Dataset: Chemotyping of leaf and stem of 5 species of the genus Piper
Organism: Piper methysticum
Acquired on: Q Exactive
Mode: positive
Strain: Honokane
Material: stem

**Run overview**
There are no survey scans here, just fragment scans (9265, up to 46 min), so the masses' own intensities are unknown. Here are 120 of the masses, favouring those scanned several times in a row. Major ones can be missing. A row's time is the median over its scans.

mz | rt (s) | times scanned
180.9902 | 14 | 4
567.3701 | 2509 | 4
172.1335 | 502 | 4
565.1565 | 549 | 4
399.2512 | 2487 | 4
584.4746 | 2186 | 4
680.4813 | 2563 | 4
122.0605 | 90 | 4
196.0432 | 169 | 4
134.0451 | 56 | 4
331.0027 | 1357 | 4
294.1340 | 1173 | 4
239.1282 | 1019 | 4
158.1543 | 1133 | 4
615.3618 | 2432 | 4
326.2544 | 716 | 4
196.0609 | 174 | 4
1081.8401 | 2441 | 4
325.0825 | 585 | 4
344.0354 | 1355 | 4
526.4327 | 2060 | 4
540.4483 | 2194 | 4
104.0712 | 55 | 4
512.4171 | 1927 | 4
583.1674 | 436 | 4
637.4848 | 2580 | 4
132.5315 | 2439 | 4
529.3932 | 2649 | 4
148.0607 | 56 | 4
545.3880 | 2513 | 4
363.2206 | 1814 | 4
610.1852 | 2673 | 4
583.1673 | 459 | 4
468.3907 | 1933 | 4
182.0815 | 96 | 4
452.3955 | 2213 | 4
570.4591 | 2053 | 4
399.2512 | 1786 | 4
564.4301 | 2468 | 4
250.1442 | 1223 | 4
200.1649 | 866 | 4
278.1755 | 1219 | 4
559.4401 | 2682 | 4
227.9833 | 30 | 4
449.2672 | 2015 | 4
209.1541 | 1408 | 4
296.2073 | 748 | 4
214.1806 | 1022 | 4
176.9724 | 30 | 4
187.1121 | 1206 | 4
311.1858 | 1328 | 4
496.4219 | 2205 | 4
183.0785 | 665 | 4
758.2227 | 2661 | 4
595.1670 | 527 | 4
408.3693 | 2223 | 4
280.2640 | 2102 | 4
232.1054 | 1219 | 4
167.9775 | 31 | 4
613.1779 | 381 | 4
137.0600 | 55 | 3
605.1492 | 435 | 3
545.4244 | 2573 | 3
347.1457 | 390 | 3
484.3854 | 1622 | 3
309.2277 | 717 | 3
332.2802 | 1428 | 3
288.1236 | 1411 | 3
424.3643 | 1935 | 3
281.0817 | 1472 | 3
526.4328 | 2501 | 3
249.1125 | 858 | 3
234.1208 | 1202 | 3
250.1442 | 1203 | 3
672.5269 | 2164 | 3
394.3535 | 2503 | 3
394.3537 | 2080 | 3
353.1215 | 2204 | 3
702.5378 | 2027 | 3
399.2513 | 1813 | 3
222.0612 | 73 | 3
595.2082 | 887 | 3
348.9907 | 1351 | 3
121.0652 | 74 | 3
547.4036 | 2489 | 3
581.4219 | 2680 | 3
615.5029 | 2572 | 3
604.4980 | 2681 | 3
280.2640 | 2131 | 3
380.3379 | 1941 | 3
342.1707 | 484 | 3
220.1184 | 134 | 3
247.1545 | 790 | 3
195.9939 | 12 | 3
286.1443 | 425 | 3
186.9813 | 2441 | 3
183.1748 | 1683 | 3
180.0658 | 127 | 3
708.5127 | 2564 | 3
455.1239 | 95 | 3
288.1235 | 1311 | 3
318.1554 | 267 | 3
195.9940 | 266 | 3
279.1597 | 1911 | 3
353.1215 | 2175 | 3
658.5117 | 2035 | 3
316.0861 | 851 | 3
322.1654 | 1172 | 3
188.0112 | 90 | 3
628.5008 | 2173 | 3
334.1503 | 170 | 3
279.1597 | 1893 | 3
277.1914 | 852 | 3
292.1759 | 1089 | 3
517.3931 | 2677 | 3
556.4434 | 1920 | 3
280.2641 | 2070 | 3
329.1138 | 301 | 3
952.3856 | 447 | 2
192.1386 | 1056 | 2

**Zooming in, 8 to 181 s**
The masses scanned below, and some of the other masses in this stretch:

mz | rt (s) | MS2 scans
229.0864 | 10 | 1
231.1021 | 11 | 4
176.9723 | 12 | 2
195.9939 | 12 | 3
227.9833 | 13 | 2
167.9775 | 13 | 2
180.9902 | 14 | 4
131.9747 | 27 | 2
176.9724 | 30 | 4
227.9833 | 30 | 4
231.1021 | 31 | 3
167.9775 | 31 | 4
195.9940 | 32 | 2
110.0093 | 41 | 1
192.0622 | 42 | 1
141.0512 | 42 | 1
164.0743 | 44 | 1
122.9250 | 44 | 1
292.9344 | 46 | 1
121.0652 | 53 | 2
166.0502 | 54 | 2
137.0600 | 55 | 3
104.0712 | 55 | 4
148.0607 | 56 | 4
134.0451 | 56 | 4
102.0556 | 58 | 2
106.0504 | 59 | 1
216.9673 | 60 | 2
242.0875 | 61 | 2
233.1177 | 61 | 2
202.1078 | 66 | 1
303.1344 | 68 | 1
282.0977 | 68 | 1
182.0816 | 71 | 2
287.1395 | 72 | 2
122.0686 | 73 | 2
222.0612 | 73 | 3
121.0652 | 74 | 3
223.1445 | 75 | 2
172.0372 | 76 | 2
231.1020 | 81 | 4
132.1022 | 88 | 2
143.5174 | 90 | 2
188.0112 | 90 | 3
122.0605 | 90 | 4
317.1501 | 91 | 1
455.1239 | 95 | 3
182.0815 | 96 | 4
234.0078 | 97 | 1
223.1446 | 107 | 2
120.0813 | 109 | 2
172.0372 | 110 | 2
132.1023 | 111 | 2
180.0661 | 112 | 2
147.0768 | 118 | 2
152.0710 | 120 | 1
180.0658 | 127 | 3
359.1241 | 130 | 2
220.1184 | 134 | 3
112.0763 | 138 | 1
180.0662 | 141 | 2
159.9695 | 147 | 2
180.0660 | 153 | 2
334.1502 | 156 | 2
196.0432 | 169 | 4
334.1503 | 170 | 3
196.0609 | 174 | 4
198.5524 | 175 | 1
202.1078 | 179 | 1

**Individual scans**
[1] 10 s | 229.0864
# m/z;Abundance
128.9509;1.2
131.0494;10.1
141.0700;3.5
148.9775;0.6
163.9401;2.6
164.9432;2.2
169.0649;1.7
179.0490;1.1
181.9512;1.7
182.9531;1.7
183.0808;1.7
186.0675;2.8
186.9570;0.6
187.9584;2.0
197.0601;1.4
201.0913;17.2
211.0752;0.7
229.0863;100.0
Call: Tentative: Desmethoxyyangonin (C14H12O3, [M+H]+), COc1cc(C=Cc2ccccc2)oc(=O)c1, or a close isomer. Compound class: Phenylpropanoids and polyketides > Kavalactones.
Annotated peaks:
  131.0494: C9H7O+ (loss of C5H6O2)
  141.0700: C11H9+ (loss of C3H4O3)
  169.0649: C12H9O+ (loss of C2H4O2)
  179.0490: C13H7O+
  183.0808: C13H11O+ (loss of CH2O2)
  186.0675: C12H10O2+•
  197.0601: C13H9O2+ (loss of CH4O)
  201.0913: C13H13O2+ (loss of CO)
  211.0752: C14H11O2+ (loss of H2O)
  229.0863: precursor

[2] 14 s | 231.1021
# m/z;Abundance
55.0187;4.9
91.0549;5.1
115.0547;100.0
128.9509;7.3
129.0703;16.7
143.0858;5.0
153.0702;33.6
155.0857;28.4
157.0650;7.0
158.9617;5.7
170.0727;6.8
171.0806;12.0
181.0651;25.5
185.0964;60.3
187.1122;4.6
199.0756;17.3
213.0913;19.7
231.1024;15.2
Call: Level 2: Kawain | C14H14O3 | [M+H]+ | COC1=CC(=O)OC(C=Cc2ccccc2)C1. (Phenylpropanoids and polyketides / Kavalactones).
Annotated peaks:
  55.0187: C3H3O+
  91.0549: C7H7+ benzyl/tropylium
  115.0547: C9H7+
  129.0703: C10H9+
  143.0858: C11H11+ (loss of C3H4O3)
  153.0702: C12H9+ (loss of C2H6O3)
  155.0857: C12H11+ (loss of C2H4O3)
  157.0650: C11H9O+ (loss of C3H6O2)
  171.0806: C12H11O+ (loss of C2H4O2)
  181.0651: C13H9O+
  185.0964: C13H13O+ (loss of CH2O2)
  187.1122: C13H15O+ (loss of CO2)
  199.0756: C13H11O2+ (loss of CH4O)
  213.0913: C14H13O2+ (loss of H2O)
  231.1024: precursor

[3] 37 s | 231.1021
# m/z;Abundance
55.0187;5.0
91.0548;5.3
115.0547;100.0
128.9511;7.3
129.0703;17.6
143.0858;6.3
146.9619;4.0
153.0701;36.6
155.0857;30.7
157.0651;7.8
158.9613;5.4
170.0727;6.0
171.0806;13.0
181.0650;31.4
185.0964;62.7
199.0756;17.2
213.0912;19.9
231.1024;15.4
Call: C14H14O3, seen as [M+H]+. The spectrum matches Kawain, C(=Cc1ccccc1)C1CC(OC)=CC(=O)O1 (MSI level 2). Stereochemistry is not determined. Compound class: Phenylpropanoids and polyketides / Kavalactones.
Annotated peaks:
  55.0187: C3H3O+
  91.0548: C7H7+ benzyl/tropylium
  115.0547: C9H7+
  129.0703: C10H9+
  143.0858: C11H11+ (loss of C3H4O3)
  153.0701: C12H9+ (loss of C2H6O3)
  155.0857: C12H11+ (loss of C2H4O3)
  157.0651: C11H9O+ (loss of C3H6O2)
  171.0806: C12H11O+ (loss of C2H4O2)
  181.0650: C13H9O+
  185.0964: C13H13O+ (loss of CH2O2)
  199.0756: C13H11O2+ (loss of CH4O)
  213.0912: C14H13O2+ (loss of H2O)
  231.1024: precursor

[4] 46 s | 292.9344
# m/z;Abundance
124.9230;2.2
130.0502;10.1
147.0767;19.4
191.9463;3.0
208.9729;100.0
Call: Likely inorganic or metal-containing ion.

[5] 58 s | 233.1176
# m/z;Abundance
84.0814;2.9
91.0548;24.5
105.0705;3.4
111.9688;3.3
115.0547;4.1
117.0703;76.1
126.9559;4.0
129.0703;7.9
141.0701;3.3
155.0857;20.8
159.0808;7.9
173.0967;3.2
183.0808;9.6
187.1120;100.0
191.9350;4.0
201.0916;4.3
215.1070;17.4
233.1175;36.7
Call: [M+H]+ of Dihydrokavain (C14H16O3); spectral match. C1(CCc2ccccc2)CC(OC)=CC(=O)O1. Belongs to Phenylpropanoids and polyketides > Kavalactones.
Annotated peaks:
  91.0548: C7H7+ benzyl/tropylium
  105.0705: C8H9+
  115.0547: C9H7+
  117.0703: C9H9+
  129.0703: C10H9+
  141.0701: C11H9+ (loss of C3H8O3)
  155.0857: C12H11+ (loss of C2H6O3)
  159.0808: C11H11O+ (loss of C3H6O2)
  173.0967: C12H13O+ (loss of C2H4O2)
  183.0808: C13H11O+
  187.1120: C13H15O+ (loss of CH2O2)
  201.0916: C13H13O2+ (loss of CH4O)
  215.1070: C14H15O2+ (loss of H2O)
  233.1175: precursor

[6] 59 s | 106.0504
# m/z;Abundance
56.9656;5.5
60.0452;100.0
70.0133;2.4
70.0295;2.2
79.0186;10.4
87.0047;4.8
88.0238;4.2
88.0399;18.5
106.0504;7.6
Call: Likely SERINE, NC(CO)C(=O)O (C3H7NO3, [M+H]+). Likely class: Carboxylic acids and derivatives.
Annotated peaks:
  60.0452: C2H6NO+ (loss of CH2O2)
  88.0399: C3H6NO2+ (loss of H2O)
  106.0504: precursor
Ranked candidates for C3H7NO3 [M+H]+:
  SERINE, NC(CO)C(=O)O (0.74)
  Isoserine, NCC(O)C(=O)O (0.05)
  none of these (0.21)

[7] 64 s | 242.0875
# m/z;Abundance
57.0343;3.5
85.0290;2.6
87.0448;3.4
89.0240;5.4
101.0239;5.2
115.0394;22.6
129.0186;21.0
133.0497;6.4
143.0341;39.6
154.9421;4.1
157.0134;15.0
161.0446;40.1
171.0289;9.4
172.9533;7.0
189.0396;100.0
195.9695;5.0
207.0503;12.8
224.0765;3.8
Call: Ion C7H16NO8+, likely [M+NH4]+ of C7H12O8; structure open.
Annotated peaks:
  89.0240: C3H5O3+
  101.0239: C4H5O3+
  115.0394: C5H7O3+
  129.0186: C5H5O4+
  133.0497: C5H9O4+
  143.0341: C6H7O4+
  157.0134: C6H5O5+
  161.0446: C6H9O5+
  171.0289: C7H7O5+
  189.0396: C7H9O6+ (loss of 2 H2O + NH3)
  207.0503: C7H11O7+ (loss of H2O + NH3)
Ranked candidates for C7H12O8 [M+NH4]+:
  2,3,5-trihydroxy-4-methoxyhexanedioic acid, COC(C(O)C(=O)O)C(O)C(O)C(=O)O (0.07)
  3,4,5,6-tetrahydroxy-4-methoxyoxane-2-carboxylic acid, COC1(O)C(O)C(O)OC(C(=O)O)C1O (0.04)
  3,4,5,6-tetrahydroxy-3-methoxyoxane-2-carboxylic acid, COC1(O)C(C(=O)O)OC(O)C(O)C1O (0.04)
  2,3,4-trihydroxy-5-methoxyhexanedioic acid, COC(C(=O)O)C(O)C(O)C(O)C(=O)O (in silico) (0.03)
  none of these (0.82)

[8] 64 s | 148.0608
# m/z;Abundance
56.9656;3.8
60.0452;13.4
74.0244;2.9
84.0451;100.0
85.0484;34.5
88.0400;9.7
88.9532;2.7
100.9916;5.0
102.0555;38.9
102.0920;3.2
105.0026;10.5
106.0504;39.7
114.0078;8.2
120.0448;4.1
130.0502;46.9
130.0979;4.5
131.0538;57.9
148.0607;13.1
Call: [M+H]+ of C5H9NO4: glutamic acid, NC(CCC(=O)O)C(=O)O. Likely class: Carboxylic acids and derivatives.
Annotated peaks:
  60.0452: C2H6NO+ (loss of C3H4O3)
  84.0451: C4H6NO+ (loss of CH2O2 + H2O)
  88.0400: C3H6NO2+ (loss of C2H4O2)
  102.0555: C4H8NO2+ (loss of CH2O2)
  106.0504: C3H8NO3+ (loss of C2H2O)
  130.0502: C5H8NO3+ (loss of H2O)
  148.0607: precursor
Ranked candidates for C5H9NO4 [M+H]+:
  glutamic acid, NC(CCC(=O)O)C(=O)O (0.93)
  none of these (0.07)

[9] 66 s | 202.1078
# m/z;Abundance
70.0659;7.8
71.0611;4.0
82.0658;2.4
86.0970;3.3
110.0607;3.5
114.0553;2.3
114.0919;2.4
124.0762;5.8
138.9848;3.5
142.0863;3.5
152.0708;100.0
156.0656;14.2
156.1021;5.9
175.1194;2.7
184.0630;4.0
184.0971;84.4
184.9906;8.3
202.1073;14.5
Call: Ion formula C9H16NO4+; adduct and structure open.
Annotated peaks:
  70.0659: C4H8N+
  124.0762: C7H10NO+ (loss of C2H6O3)
  152.0708: C8H10NO2+
  156.0656: C7H10NO3+ (loss of C2H6O)
  156.1021: C8H14NO2+ (loss of CH2O2)
  184.0971: C9H14NO3+ (loss of H2O)
  202.1073: precursor

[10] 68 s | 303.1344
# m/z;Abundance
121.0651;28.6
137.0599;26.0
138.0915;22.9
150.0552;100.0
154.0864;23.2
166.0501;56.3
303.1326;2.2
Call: Ion C16H19N2O4+, likely [M+H]+ of C16H18N2O4; structure open.
Annotated peaks:
  121.0651: C8H9O+
  137.0599: C8H9O2+
  138.0915: C8H12NO+
  150.0552: C8H8NO2+
  154.0864: C8H12NO2+
  166.0501: C8H8NO3+
  303.1326: precursor

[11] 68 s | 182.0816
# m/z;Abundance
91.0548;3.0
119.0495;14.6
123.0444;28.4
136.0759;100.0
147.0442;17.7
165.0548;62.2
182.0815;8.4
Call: [M+H]+, C9H11NO3, NC(Cc1ccc(O)cc1)C(=O)O, Tyrosine [level 2]. (Organic acids and derivatives / Carboxylic acids and derivatives).
Annotated peaks:
  91.0548: C7H7+ (loss of C2H5NO3)
  119.0495: C8H7O+ (loss of CH5NO2)
  123.0444: C7H7O2+ (loss of C2H5NO)
  136.0759: C8H10NO+ (loss of CH2O2)
  147.0442: C9H7O2+ (loss of H2O + NH3)
  165.0548: C9H9O3+ (loss of NH3)
  182.0815: precursor

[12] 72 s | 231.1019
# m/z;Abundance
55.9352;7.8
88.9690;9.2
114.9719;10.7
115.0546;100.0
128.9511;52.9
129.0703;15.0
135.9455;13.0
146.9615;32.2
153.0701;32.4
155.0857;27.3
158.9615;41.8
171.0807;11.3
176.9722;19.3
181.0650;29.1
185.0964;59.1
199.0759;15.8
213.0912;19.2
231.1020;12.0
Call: [M+H]+ of C14H14O3; best candidate, uncertain: Kawain, COC1=CC(=O)OC(C=Cc2ccccc2)C1. Likely class: Kavalactones.
Annotated peaks:
  115.0546: C9H7+
  129.0703: C10H9+
  153.0701: C12H9+ (loss of C2H6O3)
  155.0857: C12H11+ (loss of C2H4O3)
  171.0807: C12H11O+ (loss of C2H4O2)
  181.0650: C13H9O+
  185.0964: C13H13O+ (loss of CH2O2)
  199.0759: C13H11O2+ (loss of CH4O)
  213.0912: C14H13O2+ (loss of H2O)
  231.1020: precursor
Ranked candidates for C14H14O3 [M+H]+:
  Kawain, COC1=CC(=O)OC(C=Cc2ccccc2)C1 (0.52)
  3-(methoxymethylidene)-5-[(E)-2-phenylethenyl]oxolan-2-one, COC=C1CC(C=Cc2ccccc2)OC1=O (0.07)
  none of these (0.41)

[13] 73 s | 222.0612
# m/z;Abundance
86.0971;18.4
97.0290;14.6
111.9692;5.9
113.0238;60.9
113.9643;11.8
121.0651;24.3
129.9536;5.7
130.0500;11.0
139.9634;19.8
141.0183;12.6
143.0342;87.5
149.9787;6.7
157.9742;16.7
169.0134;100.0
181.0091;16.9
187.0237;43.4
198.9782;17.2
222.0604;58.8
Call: Ion C7H12NO7+, likely [M+NH4]+ of C7H8O7; structure open.
Annotated peaks:
  97.0290: C5H5O2+
  113.0238: C5H5O3+
  141.0183: C6H5O4+
  143.0342: C6H7O4+ (loss of CH5NO3)
  169.0134: C7H5O5+ (loss of 2 H2O + NH3)
  187.0237: C7H7O6+ (loss of H2O + NH3)
  222.0604: precursor

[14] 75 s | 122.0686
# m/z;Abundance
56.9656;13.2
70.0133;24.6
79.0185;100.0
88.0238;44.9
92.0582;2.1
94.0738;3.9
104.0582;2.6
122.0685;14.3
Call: Best ion formula, uncertain: C8H9O+. The selected precursor is its M+1 isotope peak.

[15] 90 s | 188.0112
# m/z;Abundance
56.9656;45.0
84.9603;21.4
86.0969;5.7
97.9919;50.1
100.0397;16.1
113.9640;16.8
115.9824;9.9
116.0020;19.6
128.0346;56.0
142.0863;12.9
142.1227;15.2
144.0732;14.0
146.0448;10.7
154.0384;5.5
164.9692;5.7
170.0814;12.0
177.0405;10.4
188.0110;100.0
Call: Reads as calcium adduct ion (CaC4H8N2O4+).

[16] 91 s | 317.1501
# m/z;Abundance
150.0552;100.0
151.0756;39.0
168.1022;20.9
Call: Ion C17H21N2O4+, likely [M+H]+ of C17H20N2O4; structure open.
Annotated peaks:
  150.0552: C8H8NO2+
  151.0756: C9H11O2+
  168.1022: C9H14NO2+

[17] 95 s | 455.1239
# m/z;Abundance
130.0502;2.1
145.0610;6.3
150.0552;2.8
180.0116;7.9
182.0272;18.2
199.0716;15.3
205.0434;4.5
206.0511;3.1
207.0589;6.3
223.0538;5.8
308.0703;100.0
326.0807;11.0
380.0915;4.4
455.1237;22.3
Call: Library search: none. Tentative formulas, best first: C18H23N4O8S+, score 0.61. Top candidate: [M+H]+ of C18H22N4O8S. Assuming C18H23N4O8S+: fragments: 380.0915 C16H18N3O6S+, 326.0807 C13H16N3O5S+, 308.0703 C13H14N3O4S+, 207.0589 C10H11N2OS+, 205.0434 C10H9N2OS+, 199.0716 C8H11N2O4+, 182.0272 C8H8NO2S+, 180.0116 C8H6NO2S+, 145.0610 C5H9N2O3+. Precursor loses C5H7NO3 to 326.0807.

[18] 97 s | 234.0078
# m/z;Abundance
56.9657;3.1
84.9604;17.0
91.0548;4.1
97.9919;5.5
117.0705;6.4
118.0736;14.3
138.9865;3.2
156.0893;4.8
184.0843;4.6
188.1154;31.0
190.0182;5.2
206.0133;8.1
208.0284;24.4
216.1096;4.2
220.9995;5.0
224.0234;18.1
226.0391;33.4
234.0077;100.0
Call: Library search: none. Formula: undetermined. Precursor loses CO to 206.0133, CO2 to 190.0182.

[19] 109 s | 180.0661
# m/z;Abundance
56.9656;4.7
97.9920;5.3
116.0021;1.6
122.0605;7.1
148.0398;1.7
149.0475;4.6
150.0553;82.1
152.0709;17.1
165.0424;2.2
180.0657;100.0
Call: Ion formula C9H10NO3+; adduct and structure open.
Annotated peaks:
  122.0605: C7H8NO+ (loss of C2H2O2)
  150.0553: C8H8NO2+ (loss of CH2O)
  152.0709: C8H10NO2+ (loss of CO)
  180.0657: precursor

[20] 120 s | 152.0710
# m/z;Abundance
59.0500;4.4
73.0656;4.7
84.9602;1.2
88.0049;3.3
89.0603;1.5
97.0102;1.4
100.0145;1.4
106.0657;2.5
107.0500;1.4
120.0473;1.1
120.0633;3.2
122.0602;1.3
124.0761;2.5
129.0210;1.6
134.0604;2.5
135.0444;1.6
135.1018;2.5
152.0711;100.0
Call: Best ion formula, uncertain: C8H10NO2+. Possibly formed in the source.

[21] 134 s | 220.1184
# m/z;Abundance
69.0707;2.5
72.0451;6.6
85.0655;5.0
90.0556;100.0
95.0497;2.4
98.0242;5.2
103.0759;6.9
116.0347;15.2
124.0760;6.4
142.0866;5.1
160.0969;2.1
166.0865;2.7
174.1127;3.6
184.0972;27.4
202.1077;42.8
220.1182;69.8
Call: C9H17NO5, seen as [M+H]+. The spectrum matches pantothenic acid, C(=O)(NCCC(=O)O)C(O)C(C)(C)CO (MSI level 2). Compound class: Organooxygen compounds.
Annotated peaks:
  69.0707: C5H9+
  72.0451: C3H6NO+
  85.0655: C5H9O+
  90.0556: C3H8NO2+
  95.0497: C6H7O+
  98.0242: C4H4NO2+
  103.0759: C5H11O2+
  116.0347: C4H6NO3+
  124.0760: C7H10NO+
  142.0866: C7H12NO2+ (loss of C2H6O3)
  160.0969: C7H14NO3+ (loss of C2H4O2)
  166.0865: C9H12NO2+ (loss of 3 H2O)
  174.1127: C8H16NO3+ (loss of CH2O2)
  184.0972: C9H14NO3+ (loss of 2 H2O)
  202.1077: C9H16NO4+ (loss of H2O)
  220.1182: precursor

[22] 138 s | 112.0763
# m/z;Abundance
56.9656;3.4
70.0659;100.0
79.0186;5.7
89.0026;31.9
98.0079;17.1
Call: Ion formula C6H10NO+; adduct and structure open. Possibly formed in the source.
Annotated peaks:
  70.0659: C4H8N+ (loss of C2H2O)

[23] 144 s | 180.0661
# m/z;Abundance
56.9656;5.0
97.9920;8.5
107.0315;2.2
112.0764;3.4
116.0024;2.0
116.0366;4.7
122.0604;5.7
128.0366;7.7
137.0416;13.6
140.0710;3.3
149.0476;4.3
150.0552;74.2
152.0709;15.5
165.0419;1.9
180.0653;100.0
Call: Ion formula C9H10NO3+; adduct and structure open.
Annotated peaks:
  122.0604: C7H8NO+ (loss of C2H2O2)
  150.0552: C8H8NO2+ (loss of CH2O)
  152.0709: C8H10NO2+ (loss of CO)
  180.0653: precursor

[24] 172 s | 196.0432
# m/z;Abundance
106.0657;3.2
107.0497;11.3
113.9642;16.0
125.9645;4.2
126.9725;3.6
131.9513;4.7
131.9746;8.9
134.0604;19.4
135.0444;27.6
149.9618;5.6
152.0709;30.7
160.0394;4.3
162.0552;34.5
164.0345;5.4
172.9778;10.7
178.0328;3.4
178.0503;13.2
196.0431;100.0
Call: Best ion formula, uncertain: C9H10NO2S+.
Annotated peaks:
  106.0657: C7H8N+ (loss of C2H2O2S)
  107.0497: C7H7O+ (loss of C2H3NOS)
  113.9642: C3NO2S+ (loss of C6H10)
  125.9645: C4NO2S+ (loss of C5H10)
  126.9725: C4HNO2S+•
  134.0604: C8H8NO+ (loss of CH2OS)
  135.0444: C8H7O2+ (loss of CH3NS)
  152.0709: C8H10NO2+ (loss of CS)
  160.0394: C9H6NO2+
  162.0552: C9H8NO2+ (loss of H2S)
  178.0328: C9H8NOS+ (loss of H2O)
  196.0431: precursor

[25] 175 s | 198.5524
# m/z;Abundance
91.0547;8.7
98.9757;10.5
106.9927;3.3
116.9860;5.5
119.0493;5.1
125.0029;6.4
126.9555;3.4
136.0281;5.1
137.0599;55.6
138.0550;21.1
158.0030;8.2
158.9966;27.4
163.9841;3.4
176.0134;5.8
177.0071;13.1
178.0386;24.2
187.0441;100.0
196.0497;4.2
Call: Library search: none. Formula: undetermined.

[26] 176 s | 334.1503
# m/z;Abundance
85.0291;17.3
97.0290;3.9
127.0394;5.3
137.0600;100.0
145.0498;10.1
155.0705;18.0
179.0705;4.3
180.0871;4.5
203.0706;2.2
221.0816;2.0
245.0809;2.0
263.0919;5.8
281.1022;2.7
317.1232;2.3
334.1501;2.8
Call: [M+NH4]+ of 2-Hydroxy-4-(2-hydroxyethyl)phenyl-beta-D-glucopyranoside (C14H20O8); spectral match. OCCc1ccc(OC2OC(CO)C(O)C(O)C2O)c(O)c1 A positional isomer or stereoisomer could give the same spectrum. Compound class: Organic oxygen compounds > Organooxygen compounds.
Annotated peaks:
  85.0291: C4H5O2+
  127.0394: C6H7O3+
  137.0600: C8H9O2+
  145.0498: C6H9O4+
  155.0705: C8H11O3+
  179.0705: C10H11O3+
  180.0871: C6H14NO5+
  263.0919: C14H15O5+
  334.1501: precursor

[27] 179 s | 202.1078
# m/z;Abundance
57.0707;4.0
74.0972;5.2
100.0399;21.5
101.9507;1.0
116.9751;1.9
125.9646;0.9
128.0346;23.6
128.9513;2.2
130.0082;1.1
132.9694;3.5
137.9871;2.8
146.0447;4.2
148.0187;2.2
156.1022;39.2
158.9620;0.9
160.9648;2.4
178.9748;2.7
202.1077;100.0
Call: Ion C9H16NO4+, likely [M+H]+ of C9H15NO4; structure open.
Annotated peaks:
  57.0707: C4H9+
  74.0972: C4H12N+
  100.0399: C4H6NO2+
  128.0346: C5H6NO3+ (loss of C4H10O)
  146.0447: C5H8NO4+ (loss of C4H8)
  156.1022: C8H14NO2+ (loss of CH2O2)
  202.1077: precursor

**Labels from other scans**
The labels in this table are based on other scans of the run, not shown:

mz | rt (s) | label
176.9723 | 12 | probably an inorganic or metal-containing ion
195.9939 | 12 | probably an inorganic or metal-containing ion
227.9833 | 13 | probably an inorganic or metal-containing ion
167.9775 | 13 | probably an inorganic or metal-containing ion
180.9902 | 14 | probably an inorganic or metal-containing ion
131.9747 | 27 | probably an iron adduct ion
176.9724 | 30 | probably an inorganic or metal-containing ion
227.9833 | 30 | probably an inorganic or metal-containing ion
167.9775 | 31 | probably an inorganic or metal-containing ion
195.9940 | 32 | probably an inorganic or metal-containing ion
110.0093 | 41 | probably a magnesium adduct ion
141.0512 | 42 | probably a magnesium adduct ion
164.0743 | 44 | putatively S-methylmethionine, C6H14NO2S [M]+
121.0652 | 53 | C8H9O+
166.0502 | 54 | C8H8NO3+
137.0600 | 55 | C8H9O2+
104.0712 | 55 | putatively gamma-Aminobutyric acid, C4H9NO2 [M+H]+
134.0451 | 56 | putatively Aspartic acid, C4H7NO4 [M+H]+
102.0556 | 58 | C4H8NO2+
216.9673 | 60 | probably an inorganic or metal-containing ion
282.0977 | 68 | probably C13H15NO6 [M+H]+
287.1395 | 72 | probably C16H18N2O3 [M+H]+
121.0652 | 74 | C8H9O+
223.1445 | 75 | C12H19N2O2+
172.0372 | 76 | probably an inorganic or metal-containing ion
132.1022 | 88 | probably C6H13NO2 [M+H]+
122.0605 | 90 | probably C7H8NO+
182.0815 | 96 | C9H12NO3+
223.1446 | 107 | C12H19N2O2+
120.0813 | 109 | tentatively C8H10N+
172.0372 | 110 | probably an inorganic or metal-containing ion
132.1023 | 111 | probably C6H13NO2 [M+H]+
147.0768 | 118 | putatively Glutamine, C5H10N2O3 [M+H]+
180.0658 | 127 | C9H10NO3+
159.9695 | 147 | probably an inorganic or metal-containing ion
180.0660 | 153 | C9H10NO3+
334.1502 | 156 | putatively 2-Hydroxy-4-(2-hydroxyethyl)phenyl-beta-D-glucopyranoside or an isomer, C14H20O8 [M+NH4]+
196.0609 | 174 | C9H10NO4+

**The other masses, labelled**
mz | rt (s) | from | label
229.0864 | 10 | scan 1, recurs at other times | tentatively Desmethoxyyangonin or an isomer, C14H12O3 [M+H]+ (perhaps background, or a peak's tail)
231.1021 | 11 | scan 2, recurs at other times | putatively Kawain, C14H14O3 [M+H]+ (perhaps background, or a peak's tail)
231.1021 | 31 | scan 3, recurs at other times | putatively Kawain, C14H14O3 [M+H]+ (perhaps background, or a peak's tail)
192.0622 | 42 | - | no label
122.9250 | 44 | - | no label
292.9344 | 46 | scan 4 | probably an inorganic or metal-containing ion
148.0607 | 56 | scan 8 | glutamic acid, C5H9NO4 [M+H]+
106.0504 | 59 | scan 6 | likely SERINE, C3H7NO3 [M+H]+
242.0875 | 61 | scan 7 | probably C7H12O8 [M+NH4]+
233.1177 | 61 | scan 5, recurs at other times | putatively Dihydrokavain, C14H16O3 [M+H]+ (perhaps background, or a peak's tail)
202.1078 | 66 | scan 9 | C9H16NO4+
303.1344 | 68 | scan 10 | probably C16H18N2O4 [M+H]+
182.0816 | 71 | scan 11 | putatively Tyrosine, C9H11NO3 [M+H]+
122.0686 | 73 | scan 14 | perhaps an isotope peak of C8H9O+
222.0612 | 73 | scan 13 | probably C7H8O7 [M+NH4]+
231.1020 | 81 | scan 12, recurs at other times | tentatively Kawain, C14H14O3 [M+H]+ (perhaps background, or a peak's tail)
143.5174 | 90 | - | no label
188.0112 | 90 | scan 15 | probably a calcium adduct ion
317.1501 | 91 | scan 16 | probably C17H20N2O4 [M+H]+
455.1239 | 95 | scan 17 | no label
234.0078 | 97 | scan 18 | no label
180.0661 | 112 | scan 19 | C9H10NO3+
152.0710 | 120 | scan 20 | tentatively C8H10NO2+
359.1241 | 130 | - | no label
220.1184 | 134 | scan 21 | putatively pantothenic acid, C9H17NO5 [M+H]+
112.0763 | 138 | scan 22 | probably C6H10NO+
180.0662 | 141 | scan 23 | C9H10NO3+
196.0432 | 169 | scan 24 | tentatively C9H10NO2S+
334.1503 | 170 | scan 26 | putatively 2-Hydroxy-4-(2-hydroxyethyl)phenyl-beta-D-glucopyranoside or an isomer, C14H20O8 [M+NH4]+
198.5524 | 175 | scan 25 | no label
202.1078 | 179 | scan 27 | probably C9H15NO4 [M+H]+